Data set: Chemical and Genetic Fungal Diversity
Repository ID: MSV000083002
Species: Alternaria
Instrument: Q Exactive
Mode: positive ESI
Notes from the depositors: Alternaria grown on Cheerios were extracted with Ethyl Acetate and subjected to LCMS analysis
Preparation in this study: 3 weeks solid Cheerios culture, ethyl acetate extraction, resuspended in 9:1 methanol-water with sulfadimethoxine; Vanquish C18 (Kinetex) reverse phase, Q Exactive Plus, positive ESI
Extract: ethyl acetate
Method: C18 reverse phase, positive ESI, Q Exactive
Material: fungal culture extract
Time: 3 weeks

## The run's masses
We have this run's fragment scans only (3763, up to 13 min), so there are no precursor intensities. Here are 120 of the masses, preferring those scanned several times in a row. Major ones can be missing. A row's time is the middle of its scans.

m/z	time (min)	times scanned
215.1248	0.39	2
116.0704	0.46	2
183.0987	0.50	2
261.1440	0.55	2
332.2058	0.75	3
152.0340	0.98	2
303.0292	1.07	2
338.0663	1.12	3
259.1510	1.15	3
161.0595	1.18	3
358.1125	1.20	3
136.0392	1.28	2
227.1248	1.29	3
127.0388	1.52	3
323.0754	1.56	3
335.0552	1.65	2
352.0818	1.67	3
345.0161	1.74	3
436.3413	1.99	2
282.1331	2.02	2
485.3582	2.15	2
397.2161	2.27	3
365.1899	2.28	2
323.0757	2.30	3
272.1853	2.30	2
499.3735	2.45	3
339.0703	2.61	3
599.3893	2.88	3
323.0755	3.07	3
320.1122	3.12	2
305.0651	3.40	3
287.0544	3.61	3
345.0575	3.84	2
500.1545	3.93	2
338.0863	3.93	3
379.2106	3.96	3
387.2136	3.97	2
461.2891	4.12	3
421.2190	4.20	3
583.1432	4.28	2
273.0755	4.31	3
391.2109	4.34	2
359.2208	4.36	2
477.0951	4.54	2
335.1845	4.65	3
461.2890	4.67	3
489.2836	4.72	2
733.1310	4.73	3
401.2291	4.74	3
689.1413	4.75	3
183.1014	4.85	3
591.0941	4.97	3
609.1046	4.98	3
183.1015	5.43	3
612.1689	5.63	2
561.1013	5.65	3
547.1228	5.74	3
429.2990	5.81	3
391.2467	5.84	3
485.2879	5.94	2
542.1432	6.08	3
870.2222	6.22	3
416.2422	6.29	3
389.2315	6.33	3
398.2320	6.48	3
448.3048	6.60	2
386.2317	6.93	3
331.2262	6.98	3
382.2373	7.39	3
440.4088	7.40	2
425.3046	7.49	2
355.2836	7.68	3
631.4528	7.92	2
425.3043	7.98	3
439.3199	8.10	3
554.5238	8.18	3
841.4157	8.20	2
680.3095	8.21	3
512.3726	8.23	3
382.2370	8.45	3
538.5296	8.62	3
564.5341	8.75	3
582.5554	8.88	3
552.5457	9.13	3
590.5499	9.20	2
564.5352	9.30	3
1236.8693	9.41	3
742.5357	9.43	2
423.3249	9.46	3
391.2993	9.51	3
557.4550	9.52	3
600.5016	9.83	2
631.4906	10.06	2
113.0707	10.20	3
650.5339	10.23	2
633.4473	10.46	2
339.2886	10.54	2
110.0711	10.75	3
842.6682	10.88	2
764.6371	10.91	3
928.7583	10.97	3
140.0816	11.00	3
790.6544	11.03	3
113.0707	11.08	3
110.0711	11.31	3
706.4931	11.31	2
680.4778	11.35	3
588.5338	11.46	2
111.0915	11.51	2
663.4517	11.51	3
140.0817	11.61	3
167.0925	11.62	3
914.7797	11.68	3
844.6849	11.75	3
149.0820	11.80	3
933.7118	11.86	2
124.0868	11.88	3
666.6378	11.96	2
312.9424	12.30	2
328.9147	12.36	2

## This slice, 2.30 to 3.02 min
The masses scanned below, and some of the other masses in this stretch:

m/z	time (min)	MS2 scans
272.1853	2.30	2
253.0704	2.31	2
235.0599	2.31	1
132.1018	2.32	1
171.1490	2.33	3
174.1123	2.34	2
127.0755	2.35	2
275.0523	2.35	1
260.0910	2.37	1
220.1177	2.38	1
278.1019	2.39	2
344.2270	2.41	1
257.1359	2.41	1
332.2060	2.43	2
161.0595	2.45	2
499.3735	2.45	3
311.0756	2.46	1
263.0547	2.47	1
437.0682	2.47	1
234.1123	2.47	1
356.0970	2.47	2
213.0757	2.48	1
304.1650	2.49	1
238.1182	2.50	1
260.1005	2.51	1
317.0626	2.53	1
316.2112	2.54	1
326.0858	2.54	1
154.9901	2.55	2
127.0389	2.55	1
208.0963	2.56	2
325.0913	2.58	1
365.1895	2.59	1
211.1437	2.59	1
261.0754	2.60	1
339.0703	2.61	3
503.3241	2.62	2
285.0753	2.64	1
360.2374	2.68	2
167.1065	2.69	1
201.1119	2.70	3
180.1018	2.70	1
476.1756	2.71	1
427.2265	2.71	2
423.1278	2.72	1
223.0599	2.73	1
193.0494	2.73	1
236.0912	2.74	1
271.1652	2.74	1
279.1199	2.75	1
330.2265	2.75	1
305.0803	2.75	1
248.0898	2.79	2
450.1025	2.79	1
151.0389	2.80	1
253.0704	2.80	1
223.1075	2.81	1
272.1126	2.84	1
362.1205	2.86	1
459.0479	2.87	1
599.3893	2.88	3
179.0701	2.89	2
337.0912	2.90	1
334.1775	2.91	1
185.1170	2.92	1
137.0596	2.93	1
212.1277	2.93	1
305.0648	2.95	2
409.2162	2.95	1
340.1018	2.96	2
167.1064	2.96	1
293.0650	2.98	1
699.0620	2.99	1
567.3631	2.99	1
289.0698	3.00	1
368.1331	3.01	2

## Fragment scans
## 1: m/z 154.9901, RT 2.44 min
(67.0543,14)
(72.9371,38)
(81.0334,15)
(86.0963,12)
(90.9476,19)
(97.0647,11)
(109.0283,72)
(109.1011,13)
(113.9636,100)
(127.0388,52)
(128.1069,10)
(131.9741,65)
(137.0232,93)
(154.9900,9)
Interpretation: Probably not a sample metabolite as such: iron adduct ion, FeC4H7N2O+.

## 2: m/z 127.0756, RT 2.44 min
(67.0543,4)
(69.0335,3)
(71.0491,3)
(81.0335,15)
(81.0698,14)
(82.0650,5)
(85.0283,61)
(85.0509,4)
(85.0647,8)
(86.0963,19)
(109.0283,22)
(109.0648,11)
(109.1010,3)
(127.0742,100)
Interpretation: Precursor loses H2O to 109.0648, C3H6 to 85.0283, CH2O2 to 81.0698, C2H6O to 81.0335. Small ions: 109.0648 C7H9O+, 85.0647 C5H9O+, 85.0283 C4H5O2+, 82.0650 C5H8N+, 81.0698 C6H9+, 81.0335 C5H5O+, 71.0491 C4H7O+, 69.0335 C4H5O+, 67.0543 C5H7+.

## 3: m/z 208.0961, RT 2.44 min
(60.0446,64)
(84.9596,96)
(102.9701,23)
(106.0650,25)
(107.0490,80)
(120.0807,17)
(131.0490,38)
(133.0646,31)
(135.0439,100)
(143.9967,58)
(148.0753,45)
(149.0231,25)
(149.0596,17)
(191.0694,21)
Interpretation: [M+H]+ of C11H13NO3; best candidate, uncertain: 3-acetamido-3-phenylpropanoic acid, CC(=O)NC(CC(=O)O)c1ccccc1.
Chance of each structure for C11H13NO3 [M+H]+:
- 3-acetamido-3-phenylpropanoic acid, CC(=O)NC(CC(=O)O)c1ccccc1 0.56
- something else 0.44
Peak formulas, by exact mass:
- 60.0446 C2H6NO+ (C9H8O2 lost)
- 106.0650 C7H8N+ (C4H6O3 lost)
- 107.0490 C7H7O+ (C4H7NO2 lost)
- 120.0807 C8H10N+ (C3H4O3 lost)
- 131.0490 C9H7O+ (C2H7NO2 lost)
- 133.0646 C9H9O+ (C2H5NO2 lost)
- 135.0439 C8H7O2+ (C3H7NO lost)
- 148.0753 C9H10NO+ (C2H4O2 lost)
- 149.0231 C8H5O3+ (C3H9N lost)
- 149.0596 C9H9O2+ (C2H5NO lost)
- 191.0694 C11H11O3+ (NH3 lost)

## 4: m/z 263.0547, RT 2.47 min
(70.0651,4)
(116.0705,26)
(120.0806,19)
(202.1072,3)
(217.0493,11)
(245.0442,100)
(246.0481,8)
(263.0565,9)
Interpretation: Precursor loses H2O to 245.0442, CH2O2 to 217.0493. Small ions: 116.0705 C5H10NO2+.

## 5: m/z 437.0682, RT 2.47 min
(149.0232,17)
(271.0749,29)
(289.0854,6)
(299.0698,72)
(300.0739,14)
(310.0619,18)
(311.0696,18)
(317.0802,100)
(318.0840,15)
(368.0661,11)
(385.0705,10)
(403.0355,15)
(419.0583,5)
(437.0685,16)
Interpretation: Candidate ion formulas, none certain: C15H21N2O9S2+ 0.10.

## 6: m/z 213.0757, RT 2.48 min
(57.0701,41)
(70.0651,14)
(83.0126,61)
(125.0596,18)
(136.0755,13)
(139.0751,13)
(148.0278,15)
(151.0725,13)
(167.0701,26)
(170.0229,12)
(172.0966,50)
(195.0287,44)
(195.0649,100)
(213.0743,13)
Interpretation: Precursor loses H2O to 195.0649, CH2O2 to 167.0701, C2H2O3 to 139.0751. Small ions: 167.0701 C9H11O3+, 139.0751 C8H11O2+, 136.0755 C8H10NO+, 125.0596 C7H9O2+, 83.0126 C4H3O2+, 70.0651 C4H8N+, 57.0701 C4H9+.

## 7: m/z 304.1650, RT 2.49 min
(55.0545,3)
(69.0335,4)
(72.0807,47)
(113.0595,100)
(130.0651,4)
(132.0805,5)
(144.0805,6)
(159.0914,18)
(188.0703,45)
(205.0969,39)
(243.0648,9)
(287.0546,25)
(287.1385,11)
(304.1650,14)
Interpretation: Likely Val-trp, CC(C)C(N)C(=O)NC(Cc1c[nH]c2ccccc12)C(=O)O or a close isomer (C16H21N3O3, [M+H]+). Likely class: Carboxylic acids and derivatives.
Peak formulas, by exact mass:
- 72.0807 C4H10N+
- 113.0595 C6H9O2+ (C10H13N3O lost)
- 132.0805 C9H10N+ (C7H12N2O3 lost)
- 144.0805 C10H10N+ (C6H12N2O3 lost)
- 159.0914 C10H11N2+ (C6H11NO3 lost)
- 188.0703 C11H10NO2+ (C5H12N2O lost)
- 205.0969 C11H13N2O2+ (C5H9NO lost)
- 287.1385 C16H19N2O3+ (NH3 lost)
- 304.1650 precursor

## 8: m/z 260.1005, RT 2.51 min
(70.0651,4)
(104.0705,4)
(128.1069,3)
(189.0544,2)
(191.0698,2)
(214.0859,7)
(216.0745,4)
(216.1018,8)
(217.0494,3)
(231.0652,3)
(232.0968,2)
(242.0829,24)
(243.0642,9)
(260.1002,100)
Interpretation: Ion formula probably C11H15N3NaO3+. This ion alone may not settle the call.

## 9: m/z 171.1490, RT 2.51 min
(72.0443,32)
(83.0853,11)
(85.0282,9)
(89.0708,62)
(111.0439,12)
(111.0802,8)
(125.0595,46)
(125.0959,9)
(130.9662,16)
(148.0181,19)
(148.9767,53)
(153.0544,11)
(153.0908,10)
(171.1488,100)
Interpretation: Ion formula probably C9H19N2O+.

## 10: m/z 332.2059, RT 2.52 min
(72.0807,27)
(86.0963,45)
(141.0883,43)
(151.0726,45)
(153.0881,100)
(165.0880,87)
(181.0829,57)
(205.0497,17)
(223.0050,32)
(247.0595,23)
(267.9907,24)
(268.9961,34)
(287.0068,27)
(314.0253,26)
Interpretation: Ion formula probably C16H30NO6+. A better scan would help confirm this. Some main peaks are unassigned, so the spectrum may be mixed.

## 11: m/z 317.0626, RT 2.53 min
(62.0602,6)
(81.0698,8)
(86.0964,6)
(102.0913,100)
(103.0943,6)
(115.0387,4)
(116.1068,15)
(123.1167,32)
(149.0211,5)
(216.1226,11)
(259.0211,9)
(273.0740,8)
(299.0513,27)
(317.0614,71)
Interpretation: The ion is C14H14NaO7+. This ion alone may not settle the call.

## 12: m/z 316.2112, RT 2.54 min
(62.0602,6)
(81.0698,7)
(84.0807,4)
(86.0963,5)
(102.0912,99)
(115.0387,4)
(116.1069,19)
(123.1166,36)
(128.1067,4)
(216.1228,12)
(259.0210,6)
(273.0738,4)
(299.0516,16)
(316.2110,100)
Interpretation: Tentatively COC(=O)CCC(=O)OCCN1C(C)(C)CC(O)CC1(C)C or a related isomer (C16H29NO5, [M+H]+).
Chance of each structure for C16H29NO5 [M+H]+:
- COC(=O)CCC(=O)OCCN1C(C)(C)CC(O)CC1(C)C 0.20
- C=C(CC(=O)OC)OOCCN1C(C)(C)CC(O)CC1(C)C 0.06
- COC(=O)CCC(=O)OCCN1C(C)(C)CCC(O)C1(C)C 0.05
- COC(=O)CCC(=O)OC1CC(C)(C)N(CCO)C(C)(C)C1 (in silico) 0.03
- something else 0.66
Peak formulas, by exact mass:
- 62.0602 C2H8NO+
- 81.0698 C6H9+
- 84.0807 C5H10N+
- 86.0963 C5H12N+
- 102.0912 C5H12NO+
- 115.0387 C5H7O3+
- 116.1069 C6H14NO+
- 123.1166 C9H15+ (C7H15NO5 lost)
- 128.1067 C7H14NO+ (C9H16O4 lost)
- 216.1228 C10H18NO4+ (C6H12O lost)
- 316.2110 precursor

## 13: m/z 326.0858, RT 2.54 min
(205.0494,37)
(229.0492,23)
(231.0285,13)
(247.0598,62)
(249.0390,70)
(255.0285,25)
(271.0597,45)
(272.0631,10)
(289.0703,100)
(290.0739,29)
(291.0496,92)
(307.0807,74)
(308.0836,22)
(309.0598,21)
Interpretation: C14H16NO8+; most likely C14H12O8 as [M+NH4]+. No structure assigned.
Peak formulas, by exact mass:
- 205.0494 C11H9O4+ (C3H7NO4 lost)
- 229.0492 C13H9O4+
- 231.0285 C12H7O5+
- 247.0598 C13H11O5+ (CH5NO3 lost)
- 249.0390 C12H9O6+ (C2H7NO2 lost)
- 291.0496 C14H11O7+ (H2O + NH3 lost)
- 309.0598 C14H13O8+ (NH3 lost)

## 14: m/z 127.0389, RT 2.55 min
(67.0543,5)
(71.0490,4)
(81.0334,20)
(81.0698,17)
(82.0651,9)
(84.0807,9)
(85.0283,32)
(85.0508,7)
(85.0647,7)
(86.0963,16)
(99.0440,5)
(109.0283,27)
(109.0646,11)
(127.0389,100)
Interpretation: Precursor loses H2O to 109.0283, CO to 99.0440, C2H2O to 85.0283, CH2O2 to 81.0334. Small ions: 109.0283 C6H5O2+, 99.0440 C5H7O2+, 85.0283 C4H5O2+, 81.0334 C5H5O+, 71.0490 C4H7O+, 67.0543 C5H7+.

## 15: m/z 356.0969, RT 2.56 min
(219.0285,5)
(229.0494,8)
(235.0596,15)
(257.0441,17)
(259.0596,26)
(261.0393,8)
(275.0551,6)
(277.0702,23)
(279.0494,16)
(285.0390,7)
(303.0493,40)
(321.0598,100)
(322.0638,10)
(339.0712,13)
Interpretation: C15H18NO9+; most likely C15H14O9 as [M+NH4]+. No structure assigned.
Peak formulas, by exact mass:
- 219.0285 C11H7O5+ (C4H11NO4 lost)
- 229.0494 C13H9O4+
- 235.0596 C12H11O5+ (C3H7NO4 lost)
- 257.0441 C14H9O5+
- 259.0596 C14H11O5+
- 261.0393 C13H9O6+
- 275.0551 C14H11O6+
- 277.0702 C14H13O6+ (CH5NO3 lost)
- 279.0494 C13H11O7+ (C2H7NO2 lost)
- 285.0390 C15H9O6+
- 303.0493 C15H11O7+ (2 H2O + NH3 lost)
- 321.0598 C15H13O8+ (H2O + NH3 lost)
- 339.0712 C15H15O9+ (NH3 lost)

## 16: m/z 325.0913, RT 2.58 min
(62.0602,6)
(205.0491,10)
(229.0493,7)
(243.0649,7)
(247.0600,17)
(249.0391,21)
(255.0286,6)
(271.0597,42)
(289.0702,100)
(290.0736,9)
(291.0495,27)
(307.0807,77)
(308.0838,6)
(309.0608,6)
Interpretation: C15H17O8+; most likely C15H16O8 as [M+H]+. No structure assigned.
Peak formulas, by exact mass:
- 205.0491 C11H9O4+ (C4H8O4 lost)
- 229.0493 C13H9O4+
- 243.0649 C14H11O4+
- 247.0600 C13H11O5+ (C2H6O3 lost)
- 249.0391 C12H9O6+ (C3H8O2 lost)
- 271.0597 C15H11O5+ (3 H2O lost)
- 289.0702 C15H13O6+ (2 H2O lost)
- 291.0495 C14H11O7+
- 307.0807 C15H15O7+ (H2O lost)
- 309.0608 C14H13O8+ (CH4 lost)

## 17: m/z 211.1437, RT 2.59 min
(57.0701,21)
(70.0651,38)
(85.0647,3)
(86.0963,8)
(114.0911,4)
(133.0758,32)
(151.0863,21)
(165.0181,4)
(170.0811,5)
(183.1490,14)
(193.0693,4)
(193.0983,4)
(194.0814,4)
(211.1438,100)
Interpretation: Tentatively Cyclo(proline-leucine), CC(C)CC1NC(=O)C2CCCN2C1=O or a related isomer (C11H18N2O2, [M+H]+).
Chance of each structure for C11H18N2O2 [M+H]+:
- Cyclo(proline-leucine), CC(C)CC1NC(=O)C2CCCN2C1=O 0.38
- something else 0.62
Peak formulas, by exact mass:
- 57.0701 C4H9+ (C7H10N2O2 lost)
- 70.0651 C4H8N+ (C7H11NO2 lost)
- 85.0647 C5H9O+ (C6H10N2O lost)
- 86.0963 C5H12N+ (C6H7NO2 lost)
- 114.0911 C6H12NO+ (C5H7NO lost)
- 133.0758 C8H9N2+
- 151.0863 C8H11N2O+ (C3H8O lost)
- 183.1490 C10H19N2O+ (CO lost)
- 211.1438 precursor

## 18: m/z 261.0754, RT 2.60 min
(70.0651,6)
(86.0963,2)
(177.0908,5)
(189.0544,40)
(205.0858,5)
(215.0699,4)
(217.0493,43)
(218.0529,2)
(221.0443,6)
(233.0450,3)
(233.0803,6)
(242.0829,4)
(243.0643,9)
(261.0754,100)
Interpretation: Precursor loses H2O to 243.0643, CO to 233.0803. Small ions: 86.0963 C5H12N+, 70.0651 C4H8N+.

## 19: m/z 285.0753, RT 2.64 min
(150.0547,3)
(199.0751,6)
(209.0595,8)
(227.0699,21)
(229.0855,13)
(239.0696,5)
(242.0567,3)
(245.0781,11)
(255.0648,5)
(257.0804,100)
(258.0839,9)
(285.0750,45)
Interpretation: The ion is C16H13O5+.
Peak formulas, by exact mass:
- 199.0751 C13H11O2+ (C3H2O3 lost)
- 209.0595 C14H9O2+ (C2H4O3 lost)
- 227.0699 C14H11O3+ (C2H2O2 lost)
- 229.0855 C14H13O3+ (C2O2 lost)
- 239.0696 C15H11O3+ (CH2O2 lost)
- 255.0648 C15H11O4+ (CH2O lost)
- 257.0804 C15H13O4+ (CO lost)
- 285.0750 precursor

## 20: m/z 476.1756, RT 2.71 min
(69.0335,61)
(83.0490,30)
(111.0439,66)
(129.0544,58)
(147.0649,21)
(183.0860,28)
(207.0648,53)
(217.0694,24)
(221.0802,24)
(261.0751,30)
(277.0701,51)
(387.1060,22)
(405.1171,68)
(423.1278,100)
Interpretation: C20H30NO12+; most likely C20H26O12 as [M+NH4]+. No structure assigned.
Peak formulas, by exact mass:
- 69.0335 C4H5O+
- 83.0490 C5H7O+
- 111.0439 C6H7O2+
- 129.0544 C6H9O3+
- 147.0649 C6H11O4+
- 183.0860 C6H15O6+
- 207.0648 C11H11O4+
- 217.0694 C9H13O6+
- 221.0802 C12H13O4+
- 261.0751 C14H13O5+
- 387.1060 C20H19O8+
- 405.1171 C20H21O9+
- 423.1278 C20H23O10+ (2 H2O + NH3 lost)

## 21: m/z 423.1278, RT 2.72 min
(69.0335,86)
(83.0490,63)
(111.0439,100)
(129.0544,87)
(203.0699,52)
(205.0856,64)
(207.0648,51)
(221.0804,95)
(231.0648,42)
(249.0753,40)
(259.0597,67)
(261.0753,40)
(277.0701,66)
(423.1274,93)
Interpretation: Comes out with scan 20, and the two masses fit one molecule, C20H26O12, as [M+NH4]+ there and [M+H-2H2O]+ here. That would make the ion C20H23O10+.
Peak formulas, by exact mass:
- 69.0335 C4H5O+
- 83.0490 C5H7O+
- 111.0439 C6H7O2+
- 129.0544 C6H9O3+
- 203.0699 C12H11O3+
- 205.0856 C12H13O3+
- 207.0648 C11H11O4+
- 221.0804 C12H13O4+
- 231.0648 C13H11O4+ (C7H12O6 lost)
- 249.0753 C13H13O5+ (C7H10O5 lost)
- 259.0597 C14H11O5+ (C6H12O5 lost)
- 261.0753 C14H13O5+ (C6H10O5 lost)
- 277.0701 C14H13O6+ (C6H10O4 lost)
- 423.1274 precursor

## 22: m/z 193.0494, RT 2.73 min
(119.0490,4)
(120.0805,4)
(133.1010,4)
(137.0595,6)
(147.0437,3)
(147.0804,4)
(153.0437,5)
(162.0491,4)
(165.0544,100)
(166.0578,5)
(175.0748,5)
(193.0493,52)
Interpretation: The ion is C10H9O4+.
Peak formulas, by exact mass:
- 137.0595 C8H9O2+ (C2O2 lost)
- 165.0544 C9H9O3+ (CO lost)
- 193.0493 precursor

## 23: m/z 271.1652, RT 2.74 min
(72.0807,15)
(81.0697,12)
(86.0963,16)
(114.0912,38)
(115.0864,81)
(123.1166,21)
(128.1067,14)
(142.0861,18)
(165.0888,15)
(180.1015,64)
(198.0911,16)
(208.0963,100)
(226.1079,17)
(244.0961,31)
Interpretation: C13H23N2O4+; most likely C13H19NO4 as [M+NH4]+. No structure assigned.
Peak formulas, by exact mass:
- 72.0807 C4H10N+ (C9H13NO4 lost)
- 81.0697 C6H9+ (C7H14N2O4 lost)
- 86.0963 C5H12N+ (C8H11NO4 lost)
- 114.0912 C6H12NO+ (C7H11NO3 lost)
- 115.0864 C5H11N2O+ (C8H12O3 lost)
- 123.1166 C9H15+ (C4H8N2O4 lost)
- 128.1067 C7H14NO+ (C6H9NO3 lost)
- 142.0861 C7H12NO2+ (C6H11NO2 lost)
- 180.1015 C10H14NO2+ (C3H9NO2 lost)
- 208.0963 C11H14NO3+
- 226.1079 C11H16NO4+ (C2H7N lost)

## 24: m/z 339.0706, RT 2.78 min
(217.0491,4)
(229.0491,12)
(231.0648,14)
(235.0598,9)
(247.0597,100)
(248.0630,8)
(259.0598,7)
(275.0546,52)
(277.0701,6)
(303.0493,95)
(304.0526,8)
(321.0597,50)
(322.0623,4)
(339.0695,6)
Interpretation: C15H15O9+; most likely C15H14O9 as [M+H]+. No structure assigned.
Peak formulas, by exact mass:
- 229.0491 C13H9O4+ (C2H6O5 lost)
- 231.0648 C13H11O4+ (C2H4O5 lost)
- 235.0598 C12H11O5+ (C3H4O4 lost)
- 247.0597 C13H11O5+ (C2H4O4 lost)
- 259.0598 C14H11O5+ (CH4O4 lost)
- 275.0546 C14H11O6+ (CH2O2 + H2O lost)
- 277.0701 C14H13O6+ (CH2O3 lost)
- 303.0493 C15H11O7+ (2 H2O lost)
- 321.0597 C15H13O8+ (H2O lost)
- 339.0695 precursor

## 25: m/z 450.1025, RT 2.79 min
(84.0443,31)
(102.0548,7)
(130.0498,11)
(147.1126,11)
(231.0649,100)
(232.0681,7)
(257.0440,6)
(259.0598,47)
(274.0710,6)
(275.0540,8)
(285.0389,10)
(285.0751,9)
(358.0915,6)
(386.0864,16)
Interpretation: The ion is C20H20NO11+. Likely class: Carboxylic acids and derivatives.
Peak formulas, by exact mass:
- 84.0443 C4H6NO+
- 102.0548 C4H8NO2+
- 130.0498 C5H8NO3+
- 231.0649 C13H11O4+
- 257.0440 C14H9O5+ (C6H11NO6 lost)
- 259.0598 C14H11O5+ (C6H9NO6 lost)
- 274.0710 C14H12NO5+ (C6H8O6 lost)
- 275.0540 C14H11O6+ (C6H9NO5 lost)
- 285.0389 C15H9O6+ (C5H11NO5 lost)
- 285.0751 C16H13O5+ (C4H7NO6 lost)
- 358.0915 C18H16NO7+ (C2H4O4 lost)
- 386.0864 C19H16NO8+ (CH2O2 + H2O lost)

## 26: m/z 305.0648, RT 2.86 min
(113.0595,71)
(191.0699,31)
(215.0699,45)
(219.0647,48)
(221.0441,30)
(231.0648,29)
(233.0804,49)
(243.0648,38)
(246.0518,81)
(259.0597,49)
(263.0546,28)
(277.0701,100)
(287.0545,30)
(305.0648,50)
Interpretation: The ion is C15H13O7+.
Peak formulas, by exact mass:
- 191.0699 C11H11O3+ (C4H2O4 lost)
- 215.0699 C13H11O3+ (C2H2O4 lost)
- 219.0647 C12H11O4+ (C3H2O3 lost)
- 221.0441 C11H9O5+ (C4H4O2 lost)
- 231.0648 C13H11O4+ (C2H2O3 lost)
- 233.0804 C13H13O4+ (C2O3 lost)
- 243.0648 C14H11O4+ (CH2O3 lost)
- 246.0518 C13H10O5+•
- 259.0597 C14H11O5+ (CH2O2 lost)
- 263.0546 C13H11O6+ (C2H2O lost)
- 277.0701 C14H13O6+ (CO lost)
- 287.0545 C15H11O6+ (H2O lost)
- 305.0648 precursor

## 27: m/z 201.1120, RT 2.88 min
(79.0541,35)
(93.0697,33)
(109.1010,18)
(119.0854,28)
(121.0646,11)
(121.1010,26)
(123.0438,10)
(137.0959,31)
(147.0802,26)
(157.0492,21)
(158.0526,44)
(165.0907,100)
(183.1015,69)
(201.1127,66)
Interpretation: C10H17O4+; most likely C10H16O4 as [M+H]+. No structure assigned.
Peak formulas, by exact mass:
- 79.0541 C6H7+ (C4H10O4 lost)
- 93.0697 C7H9+ (C3H8O4 lost)
- 109.1010 C8H13+ (C2H4O4 lost)
- 119.0854 C9H11+
- 121.0646 C8H9O+
- 121.1010 C9H13+ (CH4O4 lost)
- 123.0438 C7H7O2+
- 137.0959 C9H13O+ (CH2O2 + H2O lost)
- 147.0802 C10H11O+ (3 H2O lost)
- 157.0492 C7H9O4+ (C3H8 lost)
- 165.0907 C10H13O2+ (2 H2O lost)
- 183.1015 C10H15O3+ (H2O lost)
- 201.1127 precursor

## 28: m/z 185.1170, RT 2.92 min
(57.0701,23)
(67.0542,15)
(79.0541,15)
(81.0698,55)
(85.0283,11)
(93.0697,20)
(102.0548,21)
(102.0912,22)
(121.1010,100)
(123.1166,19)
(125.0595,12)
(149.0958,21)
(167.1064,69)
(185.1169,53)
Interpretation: C10H17O3+; most likely C10H16O3 as [M+H]+. No structure assigned.
Peak formulas, by exact mass:
- 57.0701 C4H9+ (C6H8O3 lost)
- 67.0542 C5H7+ (C5H10O3 lost)
- 79.0541 C6H7+ (C4H10O3 lost)
- 81.0698 C6H9+ (C4H8O3 lost)
- 85.0283 C4H5O2+ (C6H12O lost)
- 93.0697 C7H9+ (C3H8O3 lost)
- 121.1010 C9H13+ (CH2O2 + H2O lost)
- 123.1166 C9H15+ (CH2O3 lost)
- 125.0595 C7H9O2+ (C3H8O lost)
- 149.0958 C10H13O+ (2 H2O lost)
- 167.1064 C10H15O2+ (H2O lost)
- 185.1169 precursor

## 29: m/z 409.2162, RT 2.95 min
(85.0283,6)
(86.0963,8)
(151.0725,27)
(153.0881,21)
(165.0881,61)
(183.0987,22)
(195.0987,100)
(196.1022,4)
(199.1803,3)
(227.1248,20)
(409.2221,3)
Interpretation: Small ions: 86.0963 C5H12N+, 85.0283 C4H5O2+.

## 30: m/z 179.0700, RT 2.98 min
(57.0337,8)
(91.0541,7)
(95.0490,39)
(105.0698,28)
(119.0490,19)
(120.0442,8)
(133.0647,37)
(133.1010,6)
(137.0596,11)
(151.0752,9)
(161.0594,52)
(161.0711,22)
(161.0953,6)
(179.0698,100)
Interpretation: C10H11O3+; most likely C10H10O3 as [M+H]+. No structure assigned.
Peak formulas, by exact mass:
- 57.0337 C3H5O+ (C7H6O2 lost)
- 91.0541 C7H7+ (C3H4O3 lost)
- 95.0490 C6H7O+ (C4H4O2 lost)
- 105.0698 C8H9+ (C2H2O3 lost)
- 119.0490 C8H7O+ (C2H4O2 lost)
- 133.0647 C9H9O+ (CH2O2 lost)
- 137.0596 C8H9O2+ (C2H2O lost)
- 151.0752 C9H11O2+ (CO lost)
- 161.0594 C10H9O2+ (H2O lost)
- 179.0698 precursor

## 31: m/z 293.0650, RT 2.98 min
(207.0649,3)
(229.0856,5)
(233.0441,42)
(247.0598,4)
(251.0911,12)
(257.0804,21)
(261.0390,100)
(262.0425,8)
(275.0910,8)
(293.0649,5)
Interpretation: C14H13O7+; most likely C14H12O7 as [M+H]+. No structure assigned.
Peak formulas, by exact mass:
- 233.0441 C12H9O5+ (C2H4O2 lost)
- 261.0390 C13H9O6+ (CH4O lost)
- 293.0649 precursor

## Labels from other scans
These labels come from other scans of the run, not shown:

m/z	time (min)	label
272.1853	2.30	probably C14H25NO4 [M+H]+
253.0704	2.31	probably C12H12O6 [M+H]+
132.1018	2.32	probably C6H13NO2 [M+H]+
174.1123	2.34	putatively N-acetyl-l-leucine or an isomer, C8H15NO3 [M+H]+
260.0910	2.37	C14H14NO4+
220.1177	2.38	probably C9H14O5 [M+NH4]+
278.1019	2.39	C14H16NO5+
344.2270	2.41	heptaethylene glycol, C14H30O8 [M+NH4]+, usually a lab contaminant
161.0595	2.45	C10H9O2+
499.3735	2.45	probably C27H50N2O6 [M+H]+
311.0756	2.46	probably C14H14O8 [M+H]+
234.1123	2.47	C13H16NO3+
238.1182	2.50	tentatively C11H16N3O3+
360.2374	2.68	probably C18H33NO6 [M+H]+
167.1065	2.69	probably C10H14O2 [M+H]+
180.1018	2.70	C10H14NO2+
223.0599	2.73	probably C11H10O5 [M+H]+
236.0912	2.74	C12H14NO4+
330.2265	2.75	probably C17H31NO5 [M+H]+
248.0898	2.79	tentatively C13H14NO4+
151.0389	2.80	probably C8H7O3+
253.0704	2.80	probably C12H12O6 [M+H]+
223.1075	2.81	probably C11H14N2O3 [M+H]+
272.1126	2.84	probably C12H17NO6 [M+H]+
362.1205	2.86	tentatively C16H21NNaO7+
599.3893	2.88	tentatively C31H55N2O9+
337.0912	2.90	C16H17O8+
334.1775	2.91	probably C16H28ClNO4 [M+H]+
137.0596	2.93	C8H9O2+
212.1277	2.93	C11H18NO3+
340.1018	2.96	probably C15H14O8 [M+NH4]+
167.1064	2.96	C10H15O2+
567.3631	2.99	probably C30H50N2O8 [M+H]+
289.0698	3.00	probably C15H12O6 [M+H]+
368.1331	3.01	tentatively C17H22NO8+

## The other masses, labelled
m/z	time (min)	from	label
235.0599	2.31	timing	probably [M+H-H2O]+ of the molecule that gives 253.0704 (C12H12O6)
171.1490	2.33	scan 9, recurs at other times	tentatively C9H19N2O+ (perhaps background, or a peak's tail)
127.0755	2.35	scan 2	unassigned
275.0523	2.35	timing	probably [M+Na]+ of the molecule that gives 253.0704 (C12H12O6)
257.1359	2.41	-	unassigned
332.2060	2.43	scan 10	tentatively C16H30NO6+ (the spectrum may be mixed)
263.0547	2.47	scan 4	unassigned
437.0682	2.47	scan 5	unassigned
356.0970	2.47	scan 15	probably C15H14O9 [M+NH4]+
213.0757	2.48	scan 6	unassigned
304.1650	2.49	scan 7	likely Val-trp or an isomer, C16H21N3O3 [M+H]+
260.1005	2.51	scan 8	tentatively C11H15N3NaO3+
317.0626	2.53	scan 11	probably C14H14NaO7+
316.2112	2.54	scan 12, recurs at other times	tentatively COC(=O)CCC(=O)OCCN1C(C)(C)CC(O)CC1(C)C or an isomer, C16H29NO5 [M+H]+, usually a lab contaminant (perhaps background, or a peak's tail)
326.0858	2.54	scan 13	probably C14H12O8 [M+NH4]+
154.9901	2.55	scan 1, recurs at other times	probably an iron adduct ion (perhaps background, or a peak's tail)
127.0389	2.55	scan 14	unassigned
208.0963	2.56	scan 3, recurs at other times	tentatively 3-acetamido-3-phenylpropanoic acid, C11H13NO3 [M+H]+ (perhaps background, or a peak's tail)
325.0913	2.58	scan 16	probably C15H16O8 [M+H]+
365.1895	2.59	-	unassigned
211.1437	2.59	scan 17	tentatively Cyclo(proline-leucine) or an isomer, C11H18N2O2 [M+H]+
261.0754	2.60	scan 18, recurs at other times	unassigned (perhaps background, or a peak's tail)
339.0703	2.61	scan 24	probably C15H14O9 [M+H]+
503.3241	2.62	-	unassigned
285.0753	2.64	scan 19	C16H13O5+
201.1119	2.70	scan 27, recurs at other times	probably C10H16O4 [M+H]+ (perhaps background, or a peak's tail)
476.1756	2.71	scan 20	probably C20H26O12 [M+NH4]+
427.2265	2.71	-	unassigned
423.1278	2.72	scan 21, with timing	probably [M+H-2H2O]+ of the molecule that gives 476.1756 (C20H26O12)
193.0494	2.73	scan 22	C10H9O4+
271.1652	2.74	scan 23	probably C13H19NO4 [M+NH4]+
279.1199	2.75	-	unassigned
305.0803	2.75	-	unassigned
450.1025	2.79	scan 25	C20H20NO11+
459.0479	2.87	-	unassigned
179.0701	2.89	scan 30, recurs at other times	probably C10H10O3 [M+H]+ (perhaps background, or a peak's tail)
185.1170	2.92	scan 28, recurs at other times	probably C10H16O3 [M+H]+ (perhaps background, or a peak's tail)
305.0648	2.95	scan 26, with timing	probably [M+H-H2O]+ of the molecule that gives 340.1018 (C15H14O8)
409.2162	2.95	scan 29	unassigned
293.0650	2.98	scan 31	probably C14H12O7 [M+H]+
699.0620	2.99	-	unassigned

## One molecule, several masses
- At 2.31 min, 3 masses probably come from one molecule, C12H12O6: 253.0704 [M+H]+, 275.0523 [M+Na]+ and 235.0599 [M+H-H2O]+.
- At 2.71 min, 2 masses probably come from one molecule, C20H26O12: 476.1756 [M+NH4]+ and 423.1278 [M+H-2H2O]+.
- At 2.96 min, 2 masses probably come from one molecule, C15H14O8: 340.1018 [M+NH4]+ and 305.0648 [M+H-H2O]+.